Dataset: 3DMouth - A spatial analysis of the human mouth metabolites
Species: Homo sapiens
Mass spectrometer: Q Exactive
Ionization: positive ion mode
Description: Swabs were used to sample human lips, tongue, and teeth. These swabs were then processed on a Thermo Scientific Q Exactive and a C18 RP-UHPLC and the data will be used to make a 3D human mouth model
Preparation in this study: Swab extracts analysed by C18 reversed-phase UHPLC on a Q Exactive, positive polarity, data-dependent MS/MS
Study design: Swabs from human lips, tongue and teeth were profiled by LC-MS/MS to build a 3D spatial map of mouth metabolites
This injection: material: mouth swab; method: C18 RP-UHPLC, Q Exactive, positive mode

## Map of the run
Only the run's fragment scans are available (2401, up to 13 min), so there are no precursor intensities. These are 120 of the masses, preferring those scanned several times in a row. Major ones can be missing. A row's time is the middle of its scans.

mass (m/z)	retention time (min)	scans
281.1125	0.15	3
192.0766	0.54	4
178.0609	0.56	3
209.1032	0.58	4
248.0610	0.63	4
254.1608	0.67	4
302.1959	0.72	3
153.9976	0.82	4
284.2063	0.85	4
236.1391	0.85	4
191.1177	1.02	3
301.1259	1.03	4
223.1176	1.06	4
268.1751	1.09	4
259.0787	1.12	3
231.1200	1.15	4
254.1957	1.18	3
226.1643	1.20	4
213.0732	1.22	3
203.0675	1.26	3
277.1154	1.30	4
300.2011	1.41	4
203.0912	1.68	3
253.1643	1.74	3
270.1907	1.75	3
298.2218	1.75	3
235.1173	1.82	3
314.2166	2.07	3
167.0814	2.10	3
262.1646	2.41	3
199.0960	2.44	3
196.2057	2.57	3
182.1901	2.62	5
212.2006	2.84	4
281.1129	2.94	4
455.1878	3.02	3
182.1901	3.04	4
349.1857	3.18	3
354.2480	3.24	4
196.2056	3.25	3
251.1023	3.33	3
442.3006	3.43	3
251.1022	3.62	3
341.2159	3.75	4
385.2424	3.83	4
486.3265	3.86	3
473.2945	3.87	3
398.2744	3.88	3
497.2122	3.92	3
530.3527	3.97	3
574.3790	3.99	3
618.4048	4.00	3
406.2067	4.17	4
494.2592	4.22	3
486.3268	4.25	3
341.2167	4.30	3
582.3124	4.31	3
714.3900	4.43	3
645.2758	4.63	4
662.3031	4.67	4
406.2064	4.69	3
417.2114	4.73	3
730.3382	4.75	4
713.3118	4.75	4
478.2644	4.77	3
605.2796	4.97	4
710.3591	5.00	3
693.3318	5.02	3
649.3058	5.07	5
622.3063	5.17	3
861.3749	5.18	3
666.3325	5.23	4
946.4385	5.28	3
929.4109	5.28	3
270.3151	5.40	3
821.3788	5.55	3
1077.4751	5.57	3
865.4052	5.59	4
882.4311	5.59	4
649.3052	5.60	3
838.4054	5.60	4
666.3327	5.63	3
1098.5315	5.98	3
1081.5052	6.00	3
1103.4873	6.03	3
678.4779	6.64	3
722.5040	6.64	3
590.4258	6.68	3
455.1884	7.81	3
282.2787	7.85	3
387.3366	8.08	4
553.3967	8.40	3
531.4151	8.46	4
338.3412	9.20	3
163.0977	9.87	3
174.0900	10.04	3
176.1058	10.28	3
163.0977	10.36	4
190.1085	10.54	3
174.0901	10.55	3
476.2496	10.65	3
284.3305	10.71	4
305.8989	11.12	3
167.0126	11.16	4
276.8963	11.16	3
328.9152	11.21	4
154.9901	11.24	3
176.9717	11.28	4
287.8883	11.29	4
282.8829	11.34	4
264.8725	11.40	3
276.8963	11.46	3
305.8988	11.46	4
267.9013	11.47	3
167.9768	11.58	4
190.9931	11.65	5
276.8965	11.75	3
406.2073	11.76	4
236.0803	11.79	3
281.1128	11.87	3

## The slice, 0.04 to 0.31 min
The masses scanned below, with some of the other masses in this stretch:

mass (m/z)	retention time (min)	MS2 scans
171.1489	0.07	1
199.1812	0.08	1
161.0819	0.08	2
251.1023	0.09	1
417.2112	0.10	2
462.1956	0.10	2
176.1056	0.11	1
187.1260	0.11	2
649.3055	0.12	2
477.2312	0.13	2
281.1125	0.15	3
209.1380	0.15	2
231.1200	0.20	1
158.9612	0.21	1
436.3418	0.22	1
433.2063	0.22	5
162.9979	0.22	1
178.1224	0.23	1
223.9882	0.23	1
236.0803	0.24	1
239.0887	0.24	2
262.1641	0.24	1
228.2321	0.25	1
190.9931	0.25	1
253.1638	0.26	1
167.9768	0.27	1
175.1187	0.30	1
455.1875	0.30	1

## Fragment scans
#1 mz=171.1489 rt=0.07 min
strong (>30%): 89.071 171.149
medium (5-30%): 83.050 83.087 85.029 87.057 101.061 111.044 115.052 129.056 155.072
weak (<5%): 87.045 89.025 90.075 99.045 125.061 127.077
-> Ion formula probably C9H19N2O+. Estimated probability 0.69.
Annotated peaks:
- 83.050 C5H7O+ (loss of C4H12N2)
- 83.087 C6H11+ (loss of C3H8N2O)
- 87.057 C3H7N2O+ (loss of C6H12)
- 89.071 C3H9N2O+ (loss of C6H10)
- 171.149 C9H19N2O+ (precursor)
Ranked candidates for C9H18N2O [M+H]+:
- 2-amino-N-cyclohexylpropanamide, CC(N)C(=O)NC1CCCCC1 (0.08)
- 3-Cyclohexyl-1,1-dimethylurea, CN(C)C(=O)NC1CCCCC1 (0.06)
- not listed (0.86)

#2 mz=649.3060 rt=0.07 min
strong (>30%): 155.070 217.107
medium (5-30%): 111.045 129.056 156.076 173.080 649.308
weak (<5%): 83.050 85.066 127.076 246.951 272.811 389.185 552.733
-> Ion formula probably C30H49O15+. Estimated probability 0.66.
Annotated peaks:
- 83.050 C5H7O+
- 111.045 C6H7O2+
- 129.056 C6H9O3+
- 173.080 C8H13O4+
- 217.107 C10H17O5+
- 649.308 C30H49O15+ (precursor)
Ranked candidates for C30H48O15 [M+H]+:
- O=C1CCCCC(=O)OCCOCCOC(=O)CCCCC(=O)OCCOCCOC(=O)CCCCC(=O)OCCOCCO1 (in silico) (0.22)
- not listed (0.78)

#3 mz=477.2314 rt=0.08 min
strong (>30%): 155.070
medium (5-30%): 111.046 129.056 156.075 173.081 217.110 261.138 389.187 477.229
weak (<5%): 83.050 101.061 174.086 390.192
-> Ion C22H37O11+, likely [M+H]+ of C22H36O11; structure open. Estimated probability 0.77.
Annotated peaks:
- 83.050 C5H7O+
- 111.046 C6H7O2+
- 129.056 C6H9O3+
- 173.081 C8H13O4+
- 477.229 C22H37O11+ (precursor)
Ranked candidates for C22H36O11 [M+H]+:
- O=C1CCCCC(=O)OCCOCCOC(=O)CCCCC(=O)OCCOCCOCCO1 (in silico) (0.20)
- not listed (0.80)

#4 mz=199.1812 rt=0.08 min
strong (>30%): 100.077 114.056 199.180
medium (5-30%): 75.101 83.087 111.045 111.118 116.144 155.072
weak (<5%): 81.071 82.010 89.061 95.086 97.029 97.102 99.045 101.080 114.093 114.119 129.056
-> Ion formula probably C11H23N2O+. This scan alone may not settle the call. Estimated probability 0.55.
Annotated peaks:
- 81.071 C6H9+
- 83.087 C6H11+
- 95.086 C7H11+
- 97.102 C7H13+
- 100.077 C5H10NO+ (loss of C6H13N)
- 111.118 C8H15+ (loss of C3H8N2O)
- 114.093 C6H12NO+ (loss of C5H11N)
- 116.144 C7H18N+ (loss of C4H5NO)
- 199.180 C11H23N2O+ (precursor)

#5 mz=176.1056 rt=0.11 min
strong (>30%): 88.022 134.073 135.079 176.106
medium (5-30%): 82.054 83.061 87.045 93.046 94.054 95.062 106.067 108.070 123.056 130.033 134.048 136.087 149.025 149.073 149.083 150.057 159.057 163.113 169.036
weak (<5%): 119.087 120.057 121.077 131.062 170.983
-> Ion formula probably C11H14NO+. This scan alone may not settle the call.

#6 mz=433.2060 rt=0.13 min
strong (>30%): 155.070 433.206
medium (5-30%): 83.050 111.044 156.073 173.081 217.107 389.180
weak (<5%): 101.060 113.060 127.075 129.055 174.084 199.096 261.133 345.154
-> [M+H]+ of C20H32O10; best candidate, uncertain: 1,4,7,14,17,20-hexaoxacyclohexacosane-8,13,21,26-tetrone, O=C1CCCCC(=O)OCCOCCOC(=O)CCCCC(=O)OCCOCCO1. Estimated probability 0.67.
Annotated peaks:
- 83.050 C5H7O+
- 111.044 C6H7O2+
- 127.075 C7H11O2+
- 129.055 C6H9O3+
- 173.081 C8H13O4+
- 217.107 C10H17O5+
- 389.180 C18H29O9+ (loss of C2H4O)
- 433.206 C20H33O10+ (precursor)
Ranked candidates for C20H32O10 [M+H]+:
- 1,4,7,14,17,20-hexaoxacyclohexacosane-8,13,21,26-tetrone, O=C1CCCCC(=O)OCCOCCOC(=O)CCCCC(=O)OCCOCCO1 (0.67)
- not listed (0.33)

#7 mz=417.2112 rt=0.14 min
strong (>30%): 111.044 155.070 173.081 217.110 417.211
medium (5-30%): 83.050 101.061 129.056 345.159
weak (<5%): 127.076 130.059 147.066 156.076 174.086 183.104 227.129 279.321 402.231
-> Ion C20H33O9+, likely [M+H]+ of C20H32O9; structure open. Estimated probability 0.73.
Annotated peaks:
- 83.050 C5H7O+
- 101.061 C5H9O2+
- 111.044 C6H7O2+
- 129.056 C6H9O3+
- 173.081 C8H13O4+
- 183.104 C10H15O3+
- 345.159 C16H25O8+ (loss of C4H8O)
- 417.211 C20H33O9+ (precursor)
Ranked candidates for C20H32O9 [M+H]+:
- O=C1CCCCC(=O)OCCOCCOC(=O)CCCCC(=O)OCCCCO1 (in silico) (0.12)
- CC1CCOC(=O)CCCCC(=O)OCCOCCOC(=O)CCCCC(=O)O1 (in silico) (0.03)
- not listed (0.85)

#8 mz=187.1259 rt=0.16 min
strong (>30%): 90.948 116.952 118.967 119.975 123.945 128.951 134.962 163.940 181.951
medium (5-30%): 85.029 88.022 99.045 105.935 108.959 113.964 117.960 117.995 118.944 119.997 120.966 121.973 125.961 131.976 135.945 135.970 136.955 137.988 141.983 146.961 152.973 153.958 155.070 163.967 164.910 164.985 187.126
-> Likely inorganic or metal-containing ion. Estimated probability 0.80.

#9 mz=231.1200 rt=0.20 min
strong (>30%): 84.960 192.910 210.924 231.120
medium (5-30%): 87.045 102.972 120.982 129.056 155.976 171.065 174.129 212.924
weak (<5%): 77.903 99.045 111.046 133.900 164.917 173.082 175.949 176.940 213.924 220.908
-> Ion formula probably C9H20NaO5+. This scan alone may not settle the call. Much of the strong signal is not assigned to this ion.

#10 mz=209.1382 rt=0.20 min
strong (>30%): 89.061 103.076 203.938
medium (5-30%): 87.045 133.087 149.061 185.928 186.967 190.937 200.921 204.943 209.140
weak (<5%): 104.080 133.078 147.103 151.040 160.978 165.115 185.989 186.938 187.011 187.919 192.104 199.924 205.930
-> Ion formula C9H21O5+; adduct and structure open. Much of the strong signal is not assigned to this ion.

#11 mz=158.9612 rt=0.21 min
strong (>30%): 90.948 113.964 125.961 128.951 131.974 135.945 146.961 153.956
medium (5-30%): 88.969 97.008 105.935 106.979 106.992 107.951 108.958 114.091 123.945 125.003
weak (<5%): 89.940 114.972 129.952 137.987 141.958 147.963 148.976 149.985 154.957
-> Likely inorganic or metal-containing ion. Estimated probability 0.80.

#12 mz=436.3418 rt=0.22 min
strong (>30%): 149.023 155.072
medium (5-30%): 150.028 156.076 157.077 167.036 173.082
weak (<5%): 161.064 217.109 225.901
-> Ion C26H46NO4+, likely [M+NH4]+ of C26H42O4; structure open. Estimated probability 0.71. Likely class: Benzene and substituted derivatives. This scan alone may not settle the call.
Annotated peaks:
- 149.023 C8H5O3+
- 173.082 C8H13O4+

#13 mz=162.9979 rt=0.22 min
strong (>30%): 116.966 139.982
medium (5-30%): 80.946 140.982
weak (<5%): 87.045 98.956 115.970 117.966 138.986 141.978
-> Likely inorganic or metal-containing ion. Estimated probability 0.80.

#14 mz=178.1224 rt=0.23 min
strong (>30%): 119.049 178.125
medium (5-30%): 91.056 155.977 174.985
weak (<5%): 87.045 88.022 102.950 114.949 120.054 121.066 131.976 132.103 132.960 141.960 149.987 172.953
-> Ion formula probably C11H16NO+. Estimated probability 0.87.
Annotated peaks:
- 91.056 C7H7+ (loss of C4H9NO)
- 119.049 C8H7O+ (loss of C3H9N)
- 178.125 C11H16NO+ (precursor)

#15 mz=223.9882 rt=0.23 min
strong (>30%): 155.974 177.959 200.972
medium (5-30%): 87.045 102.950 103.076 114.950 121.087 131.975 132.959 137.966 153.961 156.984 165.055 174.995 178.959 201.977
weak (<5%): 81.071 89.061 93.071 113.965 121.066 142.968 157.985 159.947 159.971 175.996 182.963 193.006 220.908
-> Likely inorganic or metal-containing ion. Estimated probability 0.80.

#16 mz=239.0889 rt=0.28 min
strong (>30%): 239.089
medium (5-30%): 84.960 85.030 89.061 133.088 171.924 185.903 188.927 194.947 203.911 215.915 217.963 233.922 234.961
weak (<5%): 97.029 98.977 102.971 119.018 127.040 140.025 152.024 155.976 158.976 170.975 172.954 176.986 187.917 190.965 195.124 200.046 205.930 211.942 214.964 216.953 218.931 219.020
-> Ion formula probably C10H16NaO5+. This ion alone may not settle the call.

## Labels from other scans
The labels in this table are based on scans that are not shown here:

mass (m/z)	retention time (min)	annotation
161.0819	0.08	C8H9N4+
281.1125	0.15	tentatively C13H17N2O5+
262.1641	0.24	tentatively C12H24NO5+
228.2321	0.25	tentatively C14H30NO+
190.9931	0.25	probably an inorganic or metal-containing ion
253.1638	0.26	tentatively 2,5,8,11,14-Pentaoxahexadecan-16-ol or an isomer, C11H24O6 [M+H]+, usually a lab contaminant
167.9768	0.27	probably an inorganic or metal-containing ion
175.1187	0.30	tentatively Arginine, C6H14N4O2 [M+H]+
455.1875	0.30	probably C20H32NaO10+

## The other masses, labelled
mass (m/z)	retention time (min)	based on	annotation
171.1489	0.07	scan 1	tentatively C9H19N2O+
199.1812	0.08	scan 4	tentatively C11H23N2O+
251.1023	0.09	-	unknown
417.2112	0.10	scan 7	probably C20H32O9 [M+H]+
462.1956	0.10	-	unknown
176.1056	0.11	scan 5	tentatively C11H14NO+
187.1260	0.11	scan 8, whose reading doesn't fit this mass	unknown
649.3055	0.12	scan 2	tentatively C30H49O15+
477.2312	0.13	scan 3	probably C22H36O11 [M+H]+
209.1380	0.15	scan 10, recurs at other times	probably C9H21O5+ (the spectrum may be mixed) (perhaps background, or a peak's tail)
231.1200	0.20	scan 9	tentatively C9H20NaO5+ (the spectrum may be mixed)
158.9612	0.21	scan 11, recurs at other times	probably an inorganic or metal-containing ion (perhaps background, or a peak's tail)
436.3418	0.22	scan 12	probably C26H42O4 [M+NH4]+
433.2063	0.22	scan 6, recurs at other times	tentatively 1,4,7,14,17,20-hexaoxacyclohexacosane-8,13,21,26-tetrone, C20H32O10 [M+H]+, usually a lab contaminant (perhaps background, or a peak's tail)
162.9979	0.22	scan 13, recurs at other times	probably an inorganic or metal-containing ion (perhaps background, or a peak's tail)
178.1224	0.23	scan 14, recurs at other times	tentatively C11H16NO+ (perhaps background, or a peak's tail)
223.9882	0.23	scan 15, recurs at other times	probably an inorganic or metal-containing ion (perhaps background, or a peak's tail)
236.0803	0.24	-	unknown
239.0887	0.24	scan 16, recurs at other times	tentatively C10H16NaO5+ (perhaps background, or a peak's tail)